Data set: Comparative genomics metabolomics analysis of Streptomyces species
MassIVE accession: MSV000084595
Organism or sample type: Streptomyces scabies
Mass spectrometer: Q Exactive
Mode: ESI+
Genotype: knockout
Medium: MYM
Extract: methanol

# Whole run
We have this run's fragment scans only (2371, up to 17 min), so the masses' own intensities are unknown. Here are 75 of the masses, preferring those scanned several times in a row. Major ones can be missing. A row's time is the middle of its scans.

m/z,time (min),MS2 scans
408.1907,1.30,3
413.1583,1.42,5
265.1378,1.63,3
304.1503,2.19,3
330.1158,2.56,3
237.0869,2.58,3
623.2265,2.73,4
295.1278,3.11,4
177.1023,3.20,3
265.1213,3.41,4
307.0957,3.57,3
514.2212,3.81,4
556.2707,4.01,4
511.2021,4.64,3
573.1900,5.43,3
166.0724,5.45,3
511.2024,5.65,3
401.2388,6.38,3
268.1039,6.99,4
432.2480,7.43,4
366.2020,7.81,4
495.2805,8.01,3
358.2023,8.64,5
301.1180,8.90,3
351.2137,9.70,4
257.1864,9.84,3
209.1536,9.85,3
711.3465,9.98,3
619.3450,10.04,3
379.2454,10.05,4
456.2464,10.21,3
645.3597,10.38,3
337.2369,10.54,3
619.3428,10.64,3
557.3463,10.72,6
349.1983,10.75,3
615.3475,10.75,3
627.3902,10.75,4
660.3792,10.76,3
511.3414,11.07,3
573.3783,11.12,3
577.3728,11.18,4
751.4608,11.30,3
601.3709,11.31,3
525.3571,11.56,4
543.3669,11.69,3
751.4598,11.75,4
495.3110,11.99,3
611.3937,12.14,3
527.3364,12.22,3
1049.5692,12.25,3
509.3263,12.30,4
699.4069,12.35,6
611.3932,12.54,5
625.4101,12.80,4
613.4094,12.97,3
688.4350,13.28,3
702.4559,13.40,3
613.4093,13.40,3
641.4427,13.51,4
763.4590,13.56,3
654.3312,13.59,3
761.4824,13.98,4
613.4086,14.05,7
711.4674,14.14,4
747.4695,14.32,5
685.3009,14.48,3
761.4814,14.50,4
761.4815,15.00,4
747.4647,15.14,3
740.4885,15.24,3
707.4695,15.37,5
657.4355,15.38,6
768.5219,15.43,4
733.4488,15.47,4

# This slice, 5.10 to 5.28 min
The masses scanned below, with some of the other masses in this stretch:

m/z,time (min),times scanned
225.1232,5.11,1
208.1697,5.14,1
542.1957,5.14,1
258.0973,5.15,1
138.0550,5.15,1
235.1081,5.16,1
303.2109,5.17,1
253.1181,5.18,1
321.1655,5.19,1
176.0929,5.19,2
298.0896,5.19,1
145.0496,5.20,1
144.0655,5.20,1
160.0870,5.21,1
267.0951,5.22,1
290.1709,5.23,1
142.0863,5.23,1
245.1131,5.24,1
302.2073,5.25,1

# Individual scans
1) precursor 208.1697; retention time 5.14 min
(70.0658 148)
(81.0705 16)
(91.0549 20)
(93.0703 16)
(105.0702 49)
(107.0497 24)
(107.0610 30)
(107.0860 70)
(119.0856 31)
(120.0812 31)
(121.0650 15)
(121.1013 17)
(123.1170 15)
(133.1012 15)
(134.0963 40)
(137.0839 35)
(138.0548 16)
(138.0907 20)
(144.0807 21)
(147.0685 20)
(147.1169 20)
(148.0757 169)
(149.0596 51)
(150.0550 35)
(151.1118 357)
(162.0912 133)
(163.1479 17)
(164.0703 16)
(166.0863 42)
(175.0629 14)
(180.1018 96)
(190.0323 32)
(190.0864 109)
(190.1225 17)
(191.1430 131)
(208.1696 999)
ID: Likely formula C13H21NO ([M+H]+, ion C13H22NO+).
Assigned peaks:
70.0658 = C4H8N+ (loss of C9H14O)
81.0705 = C6H9+ (loss of C7H13NO)
91.0549 = C7H7+ (loss of C6H15NO)
93.0703 = C7H9+ (loss of C6H13NO)
105.0702 = C8H9+ (loss of C5H13NO)
107.0497 = C7H7O+ (loss of C6H15N)
107.0860 = C8H11+ (loss of C5H11NO)
119.0856 = C9H11+ (loss of C4H11NO)
120.0812 = C8H10N+ (loss of C5H12O)
121.0650 = C8H9O+ (loss of C5H13N)
121.1013 = C9H13+ (loss of C4H9NO)
123.1170 = C9H15+ (loss of C4H7NO)
133.1012 = C10H13+ (loss of C3H9NO)
134.0963 = C9H12N+ (loss of C4H10O)
138.0907 = C8H12NO+ (loss of C5H10)
147.1169 = C11H15+ (loss of C2H7NO)
151.1118 = C10H15O+ (loss of C3H7N)
163.1479 = C12H19+ (loss of CH3NO)
191.1430 = C13H19O+ (loss of NH3)
208.1696 = C13H22NO+ precursor

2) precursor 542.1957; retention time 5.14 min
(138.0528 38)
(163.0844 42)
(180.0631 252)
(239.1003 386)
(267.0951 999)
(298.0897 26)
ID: Ranked ion formulas (unconfirmed): C27H32N3O7S+ 0.12.

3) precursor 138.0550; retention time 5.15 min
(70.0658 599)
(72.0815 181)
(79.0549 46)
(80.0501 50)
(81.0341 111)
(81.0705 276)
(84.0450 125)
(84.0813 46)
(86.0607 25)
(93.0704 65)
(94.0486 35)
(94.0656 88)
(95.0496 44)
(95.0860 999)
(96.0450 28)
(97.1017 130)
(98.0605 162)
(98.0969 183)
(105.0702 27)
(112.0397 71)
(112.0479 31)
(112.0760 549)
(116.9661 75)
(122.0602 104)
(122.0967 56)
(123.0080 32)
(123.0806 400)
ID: The ion is C7H8NO2+. Some main peaks are unassigned, so the spectrum may be mixed.

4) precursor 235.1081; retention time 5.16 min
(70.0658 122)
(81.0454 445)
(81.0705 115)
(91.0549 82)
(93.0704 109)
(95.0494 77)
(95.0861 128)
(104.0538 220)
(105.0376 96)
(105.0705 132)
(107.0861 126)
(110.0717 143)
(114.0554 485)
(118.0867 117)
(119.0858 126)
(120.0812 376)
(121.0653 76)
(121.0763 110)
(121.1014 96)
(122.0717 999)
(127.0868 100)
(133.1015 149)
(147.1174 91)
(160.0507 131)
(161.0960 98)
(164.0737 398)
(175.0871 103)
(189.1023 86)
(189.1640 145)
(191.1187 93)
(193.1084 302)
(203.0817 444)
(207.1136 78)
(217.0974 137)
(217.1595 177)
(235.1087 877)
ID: Losses from the precursor: H2O to 217.0974, CH4O to 203.0817, C2H4O2 to 175.0871. Small ions: 147.1174 C11H15+, 133.1015 C10H13+, 127.0868 C6H11N2O+, 121.1014 C9H13+, 121.0763 C7H9N2+, 121.0653 C8H9O+, 120.0812 C8H10N+, 119.0858 C9H11+, 114.0554 C5H8NO2+, 110.0717 C5H8N3+, 107.0861 C8H11+, 105.0705 C8H9+, 95.0861 C7H11+, 95.0494 C6H7O+, 93.0704 C7H9+, 91.0549 C7H7+, 81.0705 C6H9+, 81.0454 C4H5N2+, 70.0658 C4H8N+. Often a marker: 120.0812 (phenylalanine immonium); isomers are possible.

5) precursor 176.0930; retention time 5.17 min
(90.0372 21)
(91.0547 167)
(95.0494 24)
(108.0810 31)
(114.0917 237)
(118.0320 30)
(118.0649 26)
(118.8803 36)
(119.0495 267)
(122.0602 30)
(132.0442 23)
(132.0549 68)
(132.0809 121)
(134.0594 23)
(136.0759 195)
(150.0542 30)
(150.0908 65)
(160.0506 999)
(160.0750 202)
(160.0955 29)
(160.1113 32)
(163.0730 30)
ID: Small ions: 136.0759 C8H10NO+, 132.0809 C9H10N+, 114.0917 C6H12NO+. Often a marker: 136.0759 (tyrosine immonium); isomers are possible.

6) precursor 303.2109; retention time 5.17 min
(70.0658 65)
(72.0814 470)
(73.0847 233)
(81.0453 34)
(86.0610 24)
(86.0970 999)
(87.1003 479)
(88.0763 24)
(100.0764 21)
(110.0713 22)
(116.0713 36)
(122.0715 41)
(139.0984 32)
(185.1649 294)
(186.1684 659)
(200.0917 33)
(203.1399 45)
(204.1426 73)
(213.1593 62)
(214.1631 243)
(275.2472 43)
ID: Tentative composition C14H28N3O4+. What was isolated is the M+1 isotope of that ion.

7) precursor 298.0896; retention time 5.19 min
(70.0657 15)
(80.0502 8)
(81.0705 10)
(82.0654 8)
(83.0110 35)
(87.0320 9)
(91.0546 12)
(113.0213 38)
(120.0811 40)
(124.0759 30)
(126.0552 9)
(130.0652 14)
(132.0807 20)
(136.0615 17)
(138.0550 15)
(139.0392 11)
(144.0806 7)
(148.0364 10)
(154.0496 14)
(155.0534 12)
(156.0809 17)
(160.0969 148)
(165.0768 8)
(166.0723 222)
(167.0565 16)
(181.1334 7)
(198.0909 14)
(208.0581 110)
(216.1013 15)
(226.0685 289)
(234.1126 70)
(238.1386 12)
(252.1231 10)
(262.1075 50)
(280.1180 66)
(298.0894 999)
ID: Likely formula C11H17NO7 ([M+Na]+, ion C11H17NNaO7+).
Possible structures for C11H17NO7 [M+Na]+ (probability):
CC(O)=NC1C2OCC(O2)C(O)C1OC(C)C(=O)O (0.29)
CC(=O)NC1C2COC(O2)C(O)C1OC(C)C(=O)O (0.07)
C=CC(=O)N(C(C)=O)C1C(O)OC(CO)C(O)C1O (0.04)
other (0.60)
Assigned peaks:
70.0657 = C4H8N+
83.0110 = C2H4NaO2+
91.0546 = C7H7+
113.0213 = C3H6NaO3+ (loss of C8H11NO4)
120.0811 = C8H10N+ (loss of C3H7NaO7)
124.0759 = C7H10NO+ (loss of C4H7NaO6)
130.0652 = C9H8N+
132.0807 = C9H10N+
136.0615 = C4H10NO4+ (loss of C7H7NaO3)
138.0550 = C7H8NO2+ (loss of C4H9NaO5)
154.0496 = C7H8NO3+ (loss of C4H9NaO4)
156.0809 = C11H10N+
160.0969 = C7H14NO3+ (loss of C4H3NaO4)
208.0581 = C8H11NNaO4+ (loss of C3H6O3)
226.0685 = C8H13NNaO5+ (loss of C3H4O2)
298.0894 = C11H17NNaO7+ precursor

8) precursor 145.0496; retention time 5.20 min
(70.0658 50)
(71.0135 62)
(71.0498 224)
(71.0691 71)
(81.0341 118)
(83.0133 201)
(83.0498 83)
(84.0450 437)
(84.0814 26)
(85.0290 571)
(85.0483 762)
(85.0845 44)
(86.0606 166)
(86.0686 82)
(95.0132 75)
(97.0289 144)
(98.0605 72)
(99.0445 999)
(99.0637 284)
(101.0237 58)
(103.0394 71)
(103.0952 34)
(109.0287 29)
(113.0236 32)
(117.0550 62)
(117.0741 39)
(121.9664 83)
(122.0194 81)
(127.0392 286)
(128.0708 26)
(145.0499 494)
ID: The ion is C6H9O4+.
Assigned peaks:
71.0135 = C3H3O2+ (loss of C3H6O2)
71.0498 = C4H7O+ (loss of C2H2O3)
81.0341 = C5H5O+ (loss of CH2O2 + H2O)
83.0133 = C4H3O2+ (loss of C2H6O2)
83.0498 = C5H7O+ (loss of CH2O3)
85.0290 = C4H5O2+ (loss of C2H4O2)
95.0132 = C5H3O2+
97.0289 = C5H5O2+ (loss of CH4O2)
99.0445 = C5H7O2+ (loss of CH2O2)
101.0237 = C4H5O3+ (loss of C2H4O)
103.0394 = C4H7O3+ (loss of C2H2O)
117.0550 = C5H9O3+ (loss of CO)
127.0392 = C6H7O3+ (loss of H2O)
145.0499 = C6H9O4+ precursor

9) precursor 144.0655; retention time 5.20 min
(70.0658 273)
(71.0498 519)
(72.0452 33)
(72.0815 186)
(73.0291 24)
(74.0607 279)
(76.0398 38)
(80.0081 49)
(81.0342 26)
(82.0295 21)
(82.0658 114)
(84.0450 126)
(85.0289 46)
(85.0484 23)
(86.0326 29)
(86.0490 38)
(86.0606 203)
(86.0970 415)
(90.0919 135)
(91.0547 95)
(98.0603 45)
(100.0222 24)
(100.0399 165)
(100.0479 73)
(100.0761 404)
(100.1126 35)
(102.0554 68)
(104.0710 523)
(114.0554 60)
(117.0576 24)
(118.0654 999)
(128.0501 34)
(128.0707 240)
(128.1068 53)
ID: The ion is C6H10NO3+. Possibly formed in the source.
Assigned peaks:
70.0658 = C4H8N+ (loss of C2H2O3)
71.0498 = C4H7O+ (loss of C2H3NO2)
72.0815 = C4H10N+ (loss of C2O3)
74.0607 = C3H8NO+ (loss of C3H2O2)
82.0658 = C5H8N+ (loss of CH2O3)
84.0450 = C4H6NO+ (loss of C2H4O2)
85.0289 = C4H5O2+ (loss of C2H5NO)
86.0606 = C4H8NO+ (loss of C2H2O2)
98.0603 = C5H8NO+ (loss of CH2O2)
100.0399 = C4H6NO2+ (loss of C2H4O)
100.0761 = C5H10NO+ (loss of CO2)
102.0554 = C4H8NO2+ (loss of C2H2O)
114.0554 = C5H8NO2+ (loss of CH2O)

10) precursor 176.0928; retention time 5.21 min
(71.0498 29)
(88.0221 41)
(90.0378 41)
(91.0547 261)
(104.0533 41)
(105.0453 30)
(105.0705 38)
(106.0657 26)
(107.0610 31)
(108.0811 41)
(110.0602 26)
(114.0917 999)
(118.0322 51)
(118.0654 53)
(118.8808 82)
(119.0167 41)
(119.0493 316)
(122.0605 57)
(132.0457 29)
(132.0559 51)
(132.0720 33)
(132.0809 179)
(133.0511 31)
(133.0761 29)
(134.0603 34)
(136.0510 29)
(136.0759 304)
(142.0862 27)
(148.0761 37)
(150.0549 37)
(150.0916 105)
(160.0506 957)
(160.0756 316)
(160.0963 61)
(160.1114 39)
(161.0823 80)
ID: Small ions: 161.0823 C8H9N4+, 136.0759 C8H10NO+, 132.0809 C9H10N+, 132.0559 C7H6N3+, 118.0654 C8H8N+, 114.0917 C6H12NO+. Often a marker: 136.0759 (tyrosine immonium); isomers are possible.

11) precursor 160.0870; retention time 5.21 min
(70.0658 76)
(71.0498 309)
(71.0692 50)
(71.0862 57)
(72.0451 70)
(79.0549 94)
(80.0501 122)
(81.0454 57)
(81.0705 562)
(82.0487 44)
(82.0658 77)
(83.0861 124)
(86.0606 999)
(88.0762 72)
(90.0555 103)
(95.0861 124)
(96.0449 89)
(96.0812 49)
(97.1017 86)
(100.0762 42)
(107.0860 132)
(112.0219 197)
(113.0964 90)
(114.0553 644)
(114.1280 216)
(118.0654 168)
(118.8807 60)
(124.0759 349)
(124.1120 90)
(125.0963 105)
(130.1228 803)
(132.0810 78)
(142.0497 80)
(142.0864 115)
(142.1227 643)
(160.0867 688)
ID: Small ions: 132.0810 C9H10N+, 125.0963 C8H13O+, 124.1120 C8H14N+, 118.0654 C8H8N+, 107.0860 C8H11+, 97.1017 C7H13+, 95.0861 C7H11+, 83.0861 C6H11+, 82.0658 C5H8N+, 81.0705 C6H9+, 81.0454 C4H5N2+, 80.0501 C5H6N+, 79.0549 C6H7+, 70.0658 C4H8N+.

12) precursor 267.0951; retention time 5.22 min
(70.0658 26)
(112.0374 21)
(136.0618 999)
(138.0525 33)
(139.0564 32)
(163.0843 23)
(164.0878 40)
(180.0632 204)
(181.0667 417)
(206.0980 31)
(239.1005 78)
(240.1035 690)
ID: Likely formula C10H16N2O5 ([M+Na]+, ion C10H16N2NaO5+). Another ion of the same compound would help confirm this.
Assigned peaks:
180.0632 = C7H11NNaO3+ (loss of C3H5NO2)
239.1005 = C9H16N2NaO4+ (loss of CO)

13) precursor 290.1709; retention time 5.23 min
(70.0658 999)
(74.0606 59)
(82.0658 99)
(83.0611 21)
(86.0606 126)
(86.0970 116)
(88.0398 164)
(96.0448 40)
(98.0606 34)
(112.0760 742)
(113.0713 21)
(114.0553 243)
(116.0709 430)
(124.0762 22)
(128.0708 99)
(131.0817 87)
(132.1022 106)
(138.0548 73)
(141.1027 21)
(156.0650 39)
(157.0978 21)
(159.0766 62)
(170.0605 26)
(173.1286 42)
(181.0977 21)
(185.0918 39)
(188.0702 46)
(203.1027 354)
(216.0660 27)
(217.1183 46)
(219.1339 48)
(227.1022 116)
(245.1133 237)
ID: Tentative composition C12H24N3O5+.
Assigned peaks:
70.0658 = C4H8N+
74.0606 = C3H8NO+
82.0658 = C5H8N+
86.0606 = C4H8NO+
86.0970 = C5H12N+
88.0398 = C3H6NO2+
96.0448 = C5H6NO+ (loss of C7H18N2O4)
112.0760 = C6H10NO+ (loss of C6H14N2O4)
114.0553 = C5H8NO2+ (loss of C7H16N2O3)
116.0709 = C5H10NO2+ (loss of C7H14N2O3)
128.0708 = C6H10NO2+ (loss of C6H14N2O3)
131.0817 = C5H11N2O2+ (loss of C7H13NO3)
132.1022 = C6H14NO2+ (loss of C6H10N2O3)
138.0548 = C7H8NO2+
159.0766 = C6H11N2O3+ (loss of C6H13NO2)
173.1286 = C8H17N2O2+ (loss of C4H7NO3)
203.1027 = C8H15N2O4+ (loss of C4H9NO)
217.1183 = C9H17N2O4+ (loss of C3H7NO)
219.1339 = C9H19N2O4+ (loss of C3H5NO)
227.1022 = C10H15N2O4+
245.1133 = C10H17N2O5+ (loss of C2H7N)

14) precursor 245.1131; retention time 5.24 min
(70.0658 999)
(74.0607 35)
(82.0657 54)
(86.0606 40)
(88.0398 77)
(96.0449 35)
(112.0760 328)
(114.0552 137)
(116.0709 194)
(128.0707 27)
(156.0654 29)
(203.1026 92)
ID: The ion is C10H17N2O5+.
Assigned peaks:
70.0658 = C4H8N+ (loss of C6H9NO5)
82.0657 = C5H8N+ (loss of C5H9NO5)
88.0398 = C3H6NO2+ (loss of C7H11NO3)
112.0760 = C6H10NO+ (loss of C4H7NO4)
114.0552 = C5H8NO2+ (loss of C5H9NO3)
116.0709 = C5H10NO2+ (loss of C5H7NO3)
203.1026 = C8H15N2O4+ (loss of C2H2O)

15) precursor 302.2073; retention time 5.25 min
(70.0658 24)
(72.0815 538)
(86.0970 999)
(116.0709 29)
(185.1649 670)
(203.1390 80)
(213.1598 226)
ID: Tentatively Ile-Val-Ala, CCC(C)C(N)C(=O)NC(C(=O)NC(C)C(=O)O)C(C)C or a related isomer (C14H27N3O4, [M+H]+).
Possible structures for C14H27N3O4 [M+H]+ (probability):
Ile-Val-Ala, CCC(C)C(N)C(=O)NC(C(=O)NC(C)C(=O)O)C(C)C (0.14)
Val-Ile-Ala, CCC(C)C(NC(=O)C(N)C(C)C)C(=O)NC(C)C(=O)O (0.04)
Leu-Val-Ala, CC(C)CC(N)C(=O)NC(C(=O)NC(C)C(=O)O)C(C)C (0.03)
other (0.79)
Assigned peaks:
72.0815 = C4H10N+
86.0970 = C5H12N+
185.1649 = C10H21N2O+ (loss of C4H7NO3)
203.1390 = C9H19N2O3+ (loss of C5H9NO)
213.1598 = C11H21N2O2+ (loss of C3H7NO2)

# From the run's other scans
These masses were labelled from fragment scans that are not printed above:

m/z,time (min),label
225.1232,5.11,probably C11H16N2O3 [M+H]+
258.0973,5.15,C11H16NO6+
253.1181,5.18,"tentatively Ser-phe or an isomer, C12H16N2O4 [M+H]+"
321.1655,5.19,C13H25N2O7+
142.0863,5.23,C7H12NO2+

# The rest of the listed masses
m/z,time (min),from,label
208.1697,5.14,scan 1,probably C13H21NO [M+H]+
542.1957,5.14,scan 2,not assigned
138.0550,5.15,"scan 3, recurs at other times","probably C7H8NO2+ (the spectrum may be mixed) (perhaps background, or a peak's tail)"
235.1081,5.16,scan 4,not assigned
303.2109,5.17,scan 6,perhaps an isotope peak of C14H28N3O4+
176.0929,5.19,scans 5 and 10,not assigned
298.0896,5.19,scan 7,probably C11H17NO7 [M+Na]+
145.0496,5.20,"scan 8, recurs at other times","C6H9O4+ (perhaps background, or a peak's tail)"
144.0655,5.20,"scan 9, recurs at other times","C6H10NO3+ (perhaps background, or a peak's tail)"
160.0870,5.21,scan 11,not assigned
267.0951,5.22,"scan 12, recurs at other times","probably C10H16N2O5 [M+Na]+ (perhaps background, or a peak's tail)"
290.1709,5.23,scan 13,tentatively C12H24N3O5+
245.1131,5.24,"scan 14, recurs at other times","C10H17N2O5+ (perhaps background, or a peak's tail)"
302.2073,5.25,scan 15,"tentatively Ile-Val-Ala or an isomer, C14H27N3O4 [M+H]+"